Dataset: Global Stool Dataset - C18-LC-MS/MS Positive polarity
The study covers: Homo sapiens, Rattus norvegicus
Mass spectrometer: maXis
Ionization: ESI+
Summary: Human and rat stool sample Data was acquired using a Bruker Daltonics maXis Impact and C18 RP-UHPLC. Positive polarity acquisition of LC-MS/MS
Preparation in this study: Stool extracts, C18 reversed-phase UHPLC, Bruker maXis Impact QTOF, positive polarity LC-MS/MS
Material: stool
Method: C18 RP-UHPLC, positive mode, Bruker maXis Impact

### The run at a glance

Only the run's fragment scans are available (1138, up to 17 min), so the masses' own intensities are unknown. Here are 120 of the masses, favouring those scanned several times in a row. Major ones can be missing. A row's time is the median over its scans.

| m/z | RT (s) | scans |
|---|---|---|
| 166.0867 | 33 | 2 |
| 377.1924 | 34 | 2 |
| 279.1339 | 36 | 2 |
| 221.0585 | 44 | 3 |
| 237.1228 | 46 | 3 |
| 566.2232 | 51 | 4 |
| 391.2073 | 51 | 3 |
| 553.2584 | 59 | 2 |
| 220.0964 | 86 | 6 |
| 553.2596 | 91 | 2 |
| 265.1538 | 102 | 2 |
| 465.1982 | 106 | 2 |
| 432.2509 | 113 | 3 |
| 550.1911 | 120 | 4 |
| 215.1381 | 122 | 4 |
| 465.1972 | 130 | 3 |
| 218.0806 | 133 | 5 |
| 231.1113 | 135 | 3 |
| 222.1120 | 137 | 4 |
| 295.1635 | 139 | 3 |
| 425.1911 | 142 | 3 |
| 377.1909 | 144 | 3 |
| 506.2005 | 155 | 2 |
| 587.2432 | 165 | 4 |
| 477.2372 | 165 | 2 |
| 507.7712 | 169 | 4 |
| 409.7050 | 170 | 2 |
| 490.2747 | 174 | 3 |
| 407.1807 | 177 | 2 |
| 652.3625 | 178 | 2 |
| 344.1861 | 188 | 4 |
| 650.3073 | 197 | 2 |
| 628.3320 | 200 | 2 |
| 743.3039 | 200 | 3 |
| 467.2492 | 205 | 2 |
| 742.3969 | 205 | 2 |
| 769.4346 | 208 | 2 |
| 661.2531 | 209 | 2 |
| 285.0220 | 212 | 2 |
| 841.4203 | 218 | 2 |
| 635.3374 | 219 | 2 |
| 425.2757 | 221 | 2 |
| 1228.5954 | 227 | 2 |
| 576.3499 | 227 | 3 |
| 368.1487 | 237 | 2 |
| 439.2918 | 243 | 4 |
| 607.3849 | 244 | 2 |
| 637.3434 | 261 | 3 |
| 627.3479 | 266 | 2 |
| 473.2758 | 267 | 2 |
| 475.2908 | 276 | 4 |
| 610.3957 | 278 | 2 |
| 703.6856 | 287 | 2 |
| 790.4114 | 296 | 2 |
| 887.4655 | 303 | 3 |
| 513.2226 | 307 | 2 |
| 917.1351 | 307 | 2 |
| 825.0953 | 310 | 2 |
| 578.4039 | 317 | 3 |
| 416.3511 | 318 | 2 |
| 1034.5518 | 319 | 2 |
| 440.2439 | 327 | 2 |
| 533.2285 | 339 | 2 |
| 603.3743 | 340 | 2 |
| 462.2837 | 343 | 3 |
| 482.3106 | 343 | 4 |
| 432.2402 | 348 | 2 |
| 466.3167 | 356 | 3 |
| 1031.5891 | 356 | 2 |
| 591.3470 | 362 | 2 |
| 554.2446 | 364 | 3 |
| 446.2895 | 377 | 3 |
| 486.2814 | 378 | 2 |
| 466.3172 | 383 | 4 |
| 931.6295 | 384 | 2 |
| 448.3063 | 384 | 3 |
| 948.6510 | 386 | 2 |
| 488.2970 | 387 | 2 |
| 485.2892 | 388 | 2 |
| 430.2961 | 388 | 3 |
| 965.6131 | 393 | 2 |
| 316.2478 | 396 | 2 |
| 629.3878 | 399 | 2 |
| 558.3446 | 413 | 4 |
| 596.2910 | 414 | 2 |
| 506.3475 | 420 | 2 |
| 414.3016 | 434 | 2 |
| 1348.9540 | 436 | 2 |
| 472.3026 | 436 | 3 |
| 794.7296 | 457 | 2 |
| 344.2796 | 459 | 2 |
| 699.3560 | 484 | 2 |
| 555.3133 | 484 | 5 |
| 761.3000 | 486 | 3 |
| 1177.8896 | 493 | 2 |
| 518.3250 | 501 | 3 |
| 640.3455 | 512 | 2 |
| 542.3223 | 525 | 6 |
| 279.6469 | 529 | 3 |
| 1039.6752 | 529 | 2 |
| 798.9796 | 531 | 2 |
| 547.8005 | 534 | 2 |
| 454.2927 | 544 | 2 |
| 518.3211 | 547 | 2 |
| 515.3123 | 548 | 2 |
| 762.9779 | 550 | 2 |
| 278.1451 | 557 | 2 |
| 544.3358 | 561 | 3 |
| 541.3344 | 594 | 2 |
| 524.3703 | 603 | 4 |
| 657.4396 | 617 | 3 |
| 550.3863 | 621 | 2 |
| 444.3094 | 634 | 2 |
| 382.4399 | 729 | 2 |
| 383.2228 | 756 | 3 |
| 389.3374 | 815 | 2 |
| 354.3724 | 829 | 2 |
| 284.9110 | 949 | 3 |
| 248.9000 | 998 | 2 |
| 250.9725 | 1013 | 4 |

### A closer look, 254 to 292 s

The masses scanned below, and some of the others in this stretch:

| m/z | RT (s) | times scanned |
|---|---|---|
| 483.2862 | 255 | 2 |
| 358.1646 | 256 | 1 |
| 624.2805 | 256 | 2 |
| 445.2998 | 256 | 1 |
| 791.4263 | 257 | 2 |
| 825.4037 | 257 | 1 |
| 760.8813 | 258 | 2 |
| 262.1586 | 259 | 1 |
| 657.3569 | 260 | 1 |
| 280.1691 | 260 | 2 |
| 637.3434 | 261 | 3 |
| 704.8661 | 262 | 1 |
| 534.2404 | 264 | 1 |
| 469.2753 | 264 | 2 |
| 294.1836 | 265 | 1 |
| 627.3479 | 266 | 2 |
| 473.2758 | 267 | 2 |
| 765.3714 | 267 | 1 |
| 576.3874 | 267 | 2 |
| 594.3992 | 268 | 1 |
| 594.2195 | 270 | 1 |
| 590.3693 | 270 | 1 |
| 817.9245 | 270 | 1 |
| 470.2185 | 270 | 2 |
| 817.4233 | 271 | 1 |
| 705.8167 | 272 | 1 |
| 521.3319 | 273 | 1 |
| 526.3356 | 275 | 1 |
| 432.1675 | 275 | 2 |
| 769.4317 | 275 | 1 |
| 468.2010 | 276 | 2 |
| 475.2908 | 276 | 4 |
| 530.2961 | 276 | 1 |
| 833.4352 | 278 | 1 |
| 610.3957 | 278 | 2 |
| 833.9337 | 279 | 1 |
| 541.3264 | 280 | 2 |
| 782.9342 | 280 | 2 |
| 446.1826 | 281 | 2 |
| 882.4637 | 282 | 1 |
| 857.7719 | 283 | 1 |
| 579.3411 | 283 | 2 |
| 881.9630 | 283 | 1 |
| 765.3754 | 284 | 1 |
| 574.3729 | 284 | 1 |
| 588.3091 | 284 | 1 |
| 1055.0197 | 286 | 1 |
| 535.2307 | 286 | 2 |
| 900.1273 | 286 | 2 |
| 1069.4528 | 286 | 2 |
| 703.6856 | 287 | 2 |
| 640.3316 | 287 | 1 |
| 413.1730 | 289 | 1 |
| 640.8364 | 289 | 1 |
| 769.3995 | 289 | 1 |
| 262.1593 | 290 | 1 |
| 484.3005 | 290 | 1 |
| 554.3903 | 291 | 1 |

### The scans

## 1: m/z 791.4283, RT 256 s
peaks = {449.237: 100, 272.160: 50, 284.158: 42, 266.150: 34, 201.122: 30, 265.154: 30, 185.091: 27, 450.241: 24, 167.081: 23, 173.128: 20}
Tentatively CC(NC(=O)C(NC(=O)C(N)C(C)O)C(C)C)C(=O)NC(C)C(=O)N1CCCC1C(=O)NC(CO)C(=O)NC(C(=O)NC(Cc1ccccc1)C(=O)O)C(C)C or a related isomer (C37H58N8O11, [M+H]+). Confidence 0.52.
Ranked candidates for C37H58N8O11 [M+H]+:
- 39% CC(NC(=O)C(NC(=O)C(N)C(C)O)C(C)C)C(=O)NC(C)C(=O)N1CCCC1C(=O)NC(CO)C(=O)NC(C(=O)NC(Cc1ccccc1)C(=O)O)C(C)C
- 61% not listed
Peaks:
- 167.081 = C8H11N2O2+
- 173.128 = C8H17N2O2+
- 185.091 = C8H13N2O3+
- 201.122 = C9H17N2O3+
- 265.154 = C14H21N2O3+
- 266.150 = C13H20N3O3+

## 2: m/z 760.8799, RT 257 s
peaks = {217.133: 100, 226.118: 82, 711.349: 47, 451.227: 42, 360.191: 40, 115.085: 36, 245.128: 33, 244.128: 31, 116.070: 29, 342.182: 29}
By mass alone: 116.070 C5H10NO2+, 115.085 C5H11N2O+.

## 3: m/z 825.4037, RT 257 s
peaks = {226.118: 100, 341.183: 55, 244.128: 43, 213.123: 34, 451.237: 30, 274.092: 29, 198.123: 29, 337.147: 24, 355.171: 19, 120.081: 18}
By mass alone: 120.081 C8H10N+. Often a marker: 120.081 (phenylalanine immonium); isomers are possible.

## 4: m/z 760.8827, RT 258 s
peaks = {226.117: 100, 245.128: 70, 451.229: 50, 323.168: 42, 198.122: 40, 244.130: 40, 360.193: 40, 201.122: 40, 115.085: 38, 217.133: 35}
By mass alone: 115.085 C5H11N2O+.

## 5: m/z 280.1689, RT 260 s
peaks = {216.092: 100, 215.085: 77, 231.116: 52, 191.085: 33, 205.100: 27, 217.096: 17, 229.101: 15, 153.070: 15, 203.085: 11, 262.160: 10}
Tentatively E-10-Hydroxynortriptyline, CNCCC=C1c2ccccc2CC(O)c2ccccc21 (C19H21NO, [M+H]+). Confidence 0.51. Class: Dibenzocycloheptenes.
Ranked candidates for C19H21NO [M+H]+:
- 51% E-10-Hydroxynortriptyline, CNCCC=C1c2ccccc2CC(O)c2ccccc21
- 49% not listed
Peaks:
- 153.070 = C12H9+
- 191.085 = C15H11+ (loss of C4H11NO)
- 203.085 = C16H11+
- 205.100 = C16H13+ (loss of C3H9NO)
- 216.092 = C17H12+•
- 231.116 = C18H15+
- 262.160 = C19H20N+ (loss of H2O)

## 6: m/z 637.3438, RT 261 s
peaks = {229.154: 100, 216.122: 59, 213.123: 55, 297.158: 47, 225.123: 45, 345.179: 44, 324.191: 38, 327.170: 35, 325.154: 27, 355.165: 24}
No confident match or formula.

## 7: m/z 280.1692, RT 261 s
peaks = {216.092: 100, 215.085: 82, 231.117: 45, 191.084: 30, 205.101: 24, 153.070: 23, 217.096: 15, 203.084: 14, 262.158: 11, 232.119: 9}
Tentatively E-10-Hydroxynortriptyline, CNCCC=C1c2ccccc2CC(O)c2ccccc21 (C19H21NO, [M+H]+). Confidence 0.51.
Ranked candidates for C19H21NO [M+H]+:
- 51% E-10-Hydroxynortriptyline, CNCCC=C1c2ccccc2CC(O)c2ccccc21
- 49% not listed
Peaks:
- 153.070 = C12H9+
- 191.084 = C15H11+ (loss of C4H11NO)
- 203.084 = C16H11+
- 205.101 = C16H13+ (loss of C3H9NO)
- 216.092 = C17H12+•
- 231.117 = C18H15+
- 262.158 = C19H20N+ (loss of H2O)

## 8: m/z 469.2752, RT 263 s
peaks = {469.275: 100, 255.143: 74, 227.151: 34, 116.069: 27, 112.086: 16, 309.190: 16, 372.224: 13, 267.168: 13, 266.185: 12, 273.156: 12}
No annotation.

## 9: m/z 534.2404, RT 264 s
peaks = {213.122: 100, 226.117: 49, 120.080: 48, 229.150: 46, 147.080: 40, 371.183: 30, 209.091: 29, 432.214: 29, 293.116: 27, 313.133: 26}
By mass alone: 120.080 C8H10N+. Often a marker: 120.080 (phenylalanine immonium); isomers are possible.

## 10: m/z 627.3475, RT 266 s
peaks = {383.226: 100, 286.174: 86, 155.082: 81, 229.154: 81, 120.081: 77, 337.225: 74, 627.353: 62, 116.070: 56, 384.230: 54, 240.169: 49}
By mass alone: 120.081 C8H10N+, 116.070 C5H10NO2+. Often a marker: 120.081 (phenylalanine immonium); isomers are possible.

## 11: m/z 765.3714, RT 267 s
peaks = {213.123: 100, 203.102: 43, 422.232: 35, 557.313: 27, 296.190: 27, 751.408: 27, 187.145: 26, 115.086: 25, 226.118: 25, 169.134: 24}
By mass alone: 169.134 C9H17N2O+, 115.086 C5H11N2O+.

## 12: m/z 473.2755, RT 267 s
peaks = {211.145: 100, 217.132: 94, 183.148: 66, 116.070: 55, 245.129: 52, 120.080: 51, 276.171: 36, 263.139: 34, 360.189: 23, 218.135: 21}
Likely formula C25H36N4O5 ([M+H]+, ion C25H37N4O5+). Confidence 0.80.
Ranked candidates for C25H36N4O5 [M+H]+:
- 11% CC(C)CC(N)C(=O)N1CCCC1C(=O)NC(Cc1ccccc1)C(=O)N1CCCC1C(=O)O (in silico)
- 3% CCC(C)C(N)C(=O)N1CCCC1C(=O)NC(Cc1ccccc1)C(=O)N1CCCC1C(=O)O (in silico)
- 86% not listed
Peaks:
- 116.070 = C5H10NO2+
- 120.080 = C8H10N+
- 183.148 = C10H19N2O+
- 211.145 = C11H19N2O2+
- 217.132 = C13H17N2O+
- 245.129 = C14H17N2O2+
- 263.139 = C14H19N2O3+
- 276.171 = C15H22N3O2+
- 360.189 = C19H26N3O4+

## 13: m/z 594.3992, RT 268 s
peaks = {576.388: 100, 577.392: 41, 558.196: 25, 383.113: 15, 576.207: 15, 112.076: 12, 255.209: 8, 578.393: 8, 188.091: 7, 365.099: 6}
Tentative composition C33H56NO8+. Confidence 0.80.
Peaks:
- 112.076 = C6H10NO+
- 188.091 = C8H14NO4+
- 255.209 = C19H27+
- 576.388 = C33H54NO7+ (loss of H2O)

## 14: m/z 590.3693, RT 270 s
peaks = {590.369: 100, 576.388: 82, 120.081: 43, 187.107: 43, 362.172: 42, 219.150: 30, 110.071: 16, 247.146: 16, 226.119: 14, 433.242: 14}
By mass alone: 120.081 C8H10N+. Often a marker: 120.081 (phenylalanine immonium); isomers are possible.

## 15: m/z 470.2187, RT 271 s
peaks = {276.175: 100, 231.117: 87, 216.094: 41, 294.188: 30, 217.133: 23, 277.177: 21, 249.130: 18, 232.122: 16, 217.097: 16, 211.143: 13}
Likely formula C26H31NO7 ([M+H]+, ion C26H32NO7+). Confidence 0.88.
Ranked candidates for C26H31NO7 [M+H]+:
- 18% CN(C)CCC=C1c2ccccc2CC(OC2OC(C(=O)O)C(O)C(O)C2O)c2ccccc21 (in silico)
- 9% C[N+](C)(CCC=C1c2ccccc2CC(O)c2ccccc21)C1OC(C(=O)[O-])C(O)C(O)C1O
- 73% not listed
Peaks:
- 216.094 = C17H12+•
- 231.117 = C18H15+
- 276.175 = C20H22N+

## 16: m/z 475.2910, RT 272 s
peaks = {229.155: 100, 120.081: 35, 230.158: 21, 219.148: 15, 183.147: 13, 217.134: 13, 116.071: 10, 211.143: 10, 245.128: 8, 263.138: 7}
Likely formula C25H38N4O5 ([M+H]+, ion C25H39N4O5+). Confidence 0.94.
Ranked candidates for C25H38N4O5 [M+H]+:
- 12% CCC(C)C(NC(=O)C1CCCN1C(=O)C(Cc1ccccc1)NC(=O)C(N)C(C)C)C(=O)O (in silico)
- 5% CC(C)CC(NC(=O)C1CCCN1C(=O)C(Cc1ccccc1)NC(=O)C(N)C(C)C)C(=O)O (in silico)
- 83% not listed
Peaks:
- 116.071 = C5H10NO2+
- 120.081 = C8H10N+
- 211.143 = C11H19N2O2+
- 217.134 = C13H17N2O+
- 219.148 = C13H19N2O+
- 229.155 = C11H21N2O3+
- 245.128 = C14H17N2O2+
- 263.138 = C14H19N2O3+

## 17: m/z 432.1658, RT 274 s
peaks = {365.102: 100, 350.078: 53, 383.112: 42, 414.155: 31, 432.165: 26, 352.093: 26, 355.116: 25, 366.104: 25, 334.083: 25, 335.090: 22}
Tentatively Oxynarcotine, CNCCc1cc2c(c(OC)c1CC(=O)c1ccc(OC)c(OC)c1C(=O)O)OCO2 (C22H25NO8, [M+H]+). Confidence 0.56. Class: Stilbenes.
Ranked candidates for C22H25NO8 [M+H]+:
- 56% Oxynarcotine, CNCCc1cc2c(c(OC)c1CC(=O)c1ccc(OC)c(OC)c1C(=O)O)OCO2
- 7% COc1ccc(C(O)C2c3c(cc4c(c3OC)OCO4)CCN2C)c(C(=O)O)c1OC
- 37% not listed
Peaks:
- 334.083 = C20H14O5+•
- 335.090 = C20H15O5+
- 350.078 = C20H14O6+•
- 352.093 = C20H16O6+•
- 355.116 = C20H19O6+ (loss of C2H7NO2)
- 365.102 = C21H17O6+
- 383.112 = C21H19O7+
- 414.155 = C22H24NO7+ (loss of H2O)
- 432.165 = C22H26NO8+ (precursor)

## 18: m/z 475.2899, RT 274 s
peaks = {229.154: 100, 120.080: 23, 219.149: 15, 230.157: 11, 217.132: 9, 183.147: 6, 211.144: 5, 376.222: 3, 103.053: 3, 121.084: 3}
Likely formula C25H38N4O5 ([M+H]+, ion C25H39N4O5+). Confidence 0.98.
Ranked candidates for C25H38N4O5 [M+H]+:
- 12% CCC(C)C(NC(=O)C1CCCN1C(=O)C(Cc1ccccc1)NC(=O)C(N)C(C)C)C(=O)O (in silico)
- 5% CC(C)CC(NC(=O)C1CCCN1C(=O)C(Cc1ccccc1)NC(=O)C(N)C(C)C)C(=O)O (in silico)
- 83% not listed
Peaks:
- 120.080 = C8H10N+
- 211.144 = C11H19N2O2+
- 217.132 = C13H17N2O+
- 219.149 = C13H19N2O+
- 229.154 = C11H21N2O3+

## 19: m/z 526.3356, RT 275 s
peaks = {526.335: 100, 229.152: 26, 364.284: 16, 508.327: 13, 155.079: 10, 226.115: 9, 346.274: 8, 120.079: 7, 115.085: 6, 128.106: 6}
Neutral losses: C6H10O5 to 364.284, C6H12O6 to 346.274.

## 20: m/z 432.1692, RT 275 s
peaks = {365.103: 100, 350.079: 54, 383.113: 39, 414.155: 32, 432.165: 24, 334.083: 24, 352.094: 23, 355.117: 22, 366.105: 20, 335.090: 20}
Reads as metal adduct ion. Confidence 0.88.

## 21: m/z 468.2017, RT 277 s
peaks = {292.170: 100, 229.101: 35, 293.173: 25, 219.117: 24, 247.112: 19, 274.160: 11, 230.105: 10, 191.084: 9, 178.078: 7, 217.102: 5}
Tentative composition C26H30NO7+. Confidence 0.80.
Peaks:
- 191.084 = C15H11+
- 217.102 = C17H13+
- 219.117 = C17H15+
- 229.101 = C18H13+
- 247.112 = C18H15O+
- 274.160 = C20H20N+
- 292.170 = C20H22NO+

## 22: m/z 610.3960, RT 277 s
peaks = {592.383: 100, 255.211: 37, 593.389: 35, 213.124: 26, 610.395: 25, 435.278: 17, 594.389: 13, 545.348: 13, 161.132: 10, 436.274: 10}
Likely formula C33H55NO9 ([M+H]+, ion C33H56NO9+). Confidence 0.89. Class: Steroids and steroid derivatives.
Ranked candidates for C33H55NO9 [M+H]+:
- 18% CC1C2C(CC3C4CCC5CC(OC6OC(CO)C(O)C(O)C6O)CCC5(C)C4CCC32C)OC12NCC(CO)CC2O (in silico)
- 82% not listed
Peaks:
- 161.132 = C12H17+
- 255.211 = C19H27+
- 545.348 = C32H49O7+
- 592.383 = C33H54NO8+ (loss of H2O)
- 610.395 = C33H56NO9+ (precursor)

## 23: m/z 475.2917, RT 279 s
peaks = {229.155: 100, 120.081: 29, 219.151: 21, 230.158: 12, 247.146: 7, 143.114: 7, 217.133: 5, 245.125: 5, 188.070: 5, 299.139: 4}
Likely formula C25H38N4O5 ([M+H]+, ion C25H39N4O5+). Confidence 0.95.
Ranked candidates for C25H38N4O5 [M+H]+:
- 12% CCC(C)C(NC(=O)C1CCCN1C(=O)C(Cc1ccccc1)NC(=O)C(N)C(C)C)C(=O)O (in silico)
- 5% CC(C)CC(NC(=O)C1CCCN1C(=O)C(Cc1ccccc1)NC(=O)C(N)C(C)C)C(=O)O (in silico)
- 83% not listed
Peaks:
- 120.081 = C8H10N+
- 188.070 = C11H10NO2+
- 217.133 = C13H17N2O+
- 229.155 = C11H21N2O3+
- 299.139 = C17H19N2O3+

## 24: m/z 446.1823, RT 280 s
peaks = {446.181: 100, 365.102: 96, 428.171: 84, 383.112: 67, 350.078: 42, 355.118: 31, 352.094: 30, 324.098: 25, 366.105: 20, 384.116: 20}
Tentatively Narceine, COc1ccc(C(=O)Cc2c(CCN(C)C)cc3c(c2OC)OCO3)c(C(=O)O)c1OC (C23H27NO8, [M+H]+). Confidence 0.68.
Ranked candidates for C23H27NO8 [M+H]+:
- 68% Narceine, COc1ccc(C(=O)Cc2c(CCN(C)C)cc3c(c2OC)OCO3)c(C(=O)O)c1OC
- 32% not listed
Peaks:
- 324.098 = C19H16O5+•
- 350.078 = C20H14O6+•
- 352.094 = C20H16O6+•
- 355.118 = C20H19O6+ (loss of C3H9NO2)
- 365.102 = C21H17O6+
- 383.112 = C21H19O7+
- 428.171 = C23H26NO7+ (loss of H2O)
- 446.181 = C23H28NO8+ (precursor)

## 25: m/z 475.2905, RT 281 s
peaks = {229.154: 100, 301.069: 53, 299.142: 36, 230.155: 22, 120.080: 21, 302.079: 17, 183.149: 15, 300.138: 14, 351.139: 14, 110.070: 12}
Likely formula C25H38N4O5 ([M+H]+, ion C25H39N4O5+). This scan alone may not settle the call. Confidence 0.93.
Ranked candidates for C25H38N4O5 [M+H]+:
- 11% CCC(C)C(NC(=O)C1CCCN1C(=O)C(Cc1ccccc1)NC(=O)C(N)C(C)C)C(=O)O (in silico)
- 4% CC(C)CC(NC(=O)C1CCCN1C(=O)C(Cc1ccccc1)NC(=O)C(N)C(C)C)C(=O)O (in silico)
- 85% not listed
Peaks:
- 110.070 = C5H8N3+
- 120.080 = C8H10N+
- 183.149 = C10H19N2O+
- 229.154 = C11H21N2O3+
- 299.142 = C22H19O+

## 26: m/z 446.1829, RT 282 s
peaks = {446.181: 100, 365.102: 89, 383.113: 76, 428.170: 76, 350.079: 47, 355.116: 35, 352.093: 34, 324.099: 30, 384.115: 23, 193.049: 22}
Tentatively Narceine, COc1ccc(C(=O)Cc2c(CCN(C)C)cc3c(c2OC)OCO3)c(C(=O)O)c1OC (C23H27NO8, [M+H]+). Confidence 0.68.
Ranked candidates for C23H27NO8 [M+H]+:
- 68% Narceine, COc1ccc(C(=O)Cc2c(CCN(C)C)cc3c(c2OC)OCO3)c(C(=O)O)c1OC
- 32% not listed
Peaks:
- 193.049 = C10H9O4+
- 324.099 = C19H16O5+•
- 350.079 = C20H14O6+•
- 352.093 = C20H16O6+•
- 355.116 = C20H19O6+ (loss of C3H9NO2)
- 365.102 = C21H17O6+
- 383.113 = C21H19O7+
- 428.170 = C23H26NO7+ (loss of H2O)
- 446.181 = C23H28NO8+ (precursor)

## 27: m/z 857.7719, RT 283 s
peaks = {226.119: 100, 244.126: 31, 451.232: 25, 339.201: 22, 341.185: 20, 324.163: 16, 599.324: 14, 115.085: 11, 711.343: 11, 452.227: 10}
Not annotated.

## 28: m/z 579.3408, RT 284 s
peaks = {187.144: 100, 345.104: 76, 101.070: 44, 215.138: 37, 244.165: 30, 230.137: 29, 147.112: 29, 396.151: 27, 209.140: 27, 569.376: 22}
By mass alone: 101.070 C4H9N2O+.

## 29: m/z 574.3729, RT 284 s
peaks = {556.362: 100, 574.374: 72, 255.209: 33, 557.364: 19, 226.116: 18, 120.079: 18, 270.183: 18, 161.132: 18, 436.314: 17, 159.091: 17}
Neutral losses: H2O to 556.362. By mass alone: 161.132 C12H17+, 159.091 C10H11N2+. Often a marker: 159.091 (tryptophan immonium); isomers are possible.

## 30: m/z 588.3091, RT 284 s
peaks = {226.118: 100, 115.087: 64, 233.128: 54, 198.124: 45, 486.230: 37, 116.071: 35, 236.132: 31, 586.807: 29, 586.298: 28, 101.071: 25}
By mass alone: 116.071 C5H10NO2+, 115.087 C5H11N2O+, 101.071 C4H9N2O+.

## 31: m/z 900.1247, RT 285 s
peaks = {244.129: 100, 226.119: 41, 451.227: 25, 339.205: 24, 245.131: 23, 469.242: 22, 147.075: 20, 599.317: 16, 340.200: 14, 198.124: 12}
By mass alone: 147.075 C5H11N2O3+.

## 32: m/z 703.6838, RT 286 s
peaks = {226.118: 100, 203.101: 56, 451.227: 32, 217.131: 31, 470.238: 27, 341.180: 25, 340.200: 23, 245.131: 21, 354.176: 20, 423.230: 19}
Unassigned.

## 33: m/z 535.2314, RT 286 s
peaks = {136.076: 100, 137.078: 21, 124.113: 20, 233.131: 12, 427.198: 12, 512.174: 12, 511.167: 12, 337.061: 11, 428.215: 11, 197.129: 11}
By mass alone: 136.076 C8H10NO+. Often a marker: 136.076 (tyrosine immonium); isomers are possible.

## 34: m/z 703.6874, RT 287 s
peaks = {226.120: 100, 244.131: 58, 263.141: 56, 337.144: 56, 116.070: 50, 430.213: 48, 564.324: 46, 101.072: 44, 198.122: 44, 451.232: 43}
By mass alone: 116.070 C5H10NO2+, 101.072 C4H9N2O+.

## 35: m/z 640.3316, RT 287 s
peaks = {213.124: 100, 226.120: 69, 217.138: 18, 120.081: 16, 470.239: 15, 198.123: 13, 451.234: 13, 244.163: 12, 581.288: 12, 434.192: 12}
By mass alone: 120.081 C8H10N+. Often a marker: 120.081 (phenylalanine immonium); isomers are possible.

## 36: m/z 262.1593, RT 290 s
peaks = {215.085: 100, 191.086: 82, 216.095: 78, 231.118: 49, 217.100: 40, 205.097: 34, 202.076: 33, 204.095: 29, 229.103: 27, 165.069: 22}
Likely formula C19H19N ([M+H]+, ion C19H20N+). Much of the strong signal is not assigned to this ion.

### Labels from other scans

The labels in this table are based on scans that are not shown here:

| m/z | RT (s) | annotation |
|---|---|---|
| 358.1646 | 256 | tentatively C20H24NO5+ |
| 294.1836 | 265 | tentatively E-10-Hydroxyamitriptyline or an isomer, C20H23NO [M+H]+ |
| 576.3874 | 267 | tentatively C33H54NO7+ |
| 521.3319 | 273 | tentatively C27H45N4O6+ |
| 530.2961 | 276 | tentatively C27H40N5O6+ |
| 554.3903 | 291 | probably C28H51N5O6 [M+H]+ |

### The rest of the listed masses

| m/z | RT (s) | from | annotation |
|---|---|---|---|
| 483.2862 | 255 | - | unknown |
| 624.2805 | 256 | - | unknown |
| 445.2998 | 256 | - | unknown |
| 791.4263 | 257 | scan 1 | tentatively CC(NC(=O)C(NC(=O)C(N)C(C)O)C(C)C)C(=O)NC(C)C(=O)N1CCCC1C(=O)NC(CO)C(=O)NC(C(=O)NC(Cc1ccccc1)C(=O)O)C(C)C or an isomer, C37H58N8O11 [M+H]+ |
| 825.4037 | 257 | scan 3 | unknown |
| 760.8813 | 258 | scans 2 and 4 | unknown |
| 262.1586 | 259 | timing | probably [M+H-H2O]+ of the molecule that gives 280.1691 (tentatively E-10-Hydroxynortriptyline) |
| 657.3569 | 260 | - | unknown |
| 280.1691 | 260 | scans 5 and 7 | tentatively E-10-Hydroxynortriptyline, C19H21NO [M+H]+ |
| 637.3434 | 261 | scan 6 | unknown |
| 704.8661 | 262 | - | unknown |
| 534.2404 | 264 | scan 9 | unknown |
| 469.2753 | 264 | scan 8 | unknown |
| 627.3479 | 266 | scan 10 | unknown |
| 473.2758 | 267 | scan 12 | probably C25H36N4O5 [M+H]+ |
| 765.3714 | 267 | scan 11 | unknown |
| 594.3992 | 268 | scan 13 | tentatively C33H56NO8+ |
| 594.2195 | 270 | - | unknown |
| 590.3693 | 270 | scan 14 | unknown |
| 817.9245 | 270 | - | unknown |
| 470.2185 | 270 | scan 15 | probably C26H31NO7 [M+H]+ |
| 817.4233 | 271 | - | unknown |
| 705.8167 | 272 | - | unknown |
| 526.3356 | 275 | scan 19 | unknown |
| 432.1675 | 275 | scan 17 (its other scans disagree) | tentatively Oxynarcotine, C22H25NO8 [M+H]+ |
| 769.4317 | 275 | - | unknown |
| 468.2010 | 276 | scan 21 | tentatively C26H30NO7+ |
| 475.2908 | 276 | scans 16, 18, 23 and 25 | probably C25H38N4O5 [M+H]+ |
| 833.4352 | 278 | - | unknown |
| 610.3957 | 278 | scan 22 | probably C33H55NO9 [M+H]+ |
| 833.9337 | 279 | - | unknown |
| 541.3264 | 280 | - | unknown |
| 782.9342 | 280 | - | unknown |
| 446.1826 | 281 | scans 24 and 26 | tentatively Narceine, C23H27NO8 [M+H]+ |
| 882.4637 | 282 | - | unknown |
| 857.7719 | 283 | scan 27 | unknown |
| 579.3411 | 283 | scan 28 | unknown |
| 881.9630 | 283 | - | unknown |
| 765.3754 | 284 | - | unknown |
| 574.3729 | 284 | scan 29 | unknown |
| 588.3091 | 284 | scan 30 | unknown |
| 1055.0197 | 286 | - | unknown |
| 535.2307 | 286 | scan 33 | unknown |
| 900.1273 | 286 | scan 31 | unknown |
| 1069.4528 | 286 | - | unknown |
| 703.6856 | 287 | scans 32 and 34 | unknown |
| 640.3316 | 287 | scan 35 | unknown |
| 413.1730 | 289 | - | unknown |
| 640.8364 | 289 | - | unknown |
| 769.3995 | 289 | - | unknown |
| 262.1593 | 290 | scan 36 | probably C19H19N [M+H]+ (the spectrum may be mixed) |
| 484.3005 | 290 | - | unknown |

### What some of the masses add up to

- At 260 s, 2 masses probably come from one molecule, tentatively E-10-Hydroxynortriptyline (C19H21NO): 280.1691 [M+H]+ and 262.1586 [M+H-H2O]+.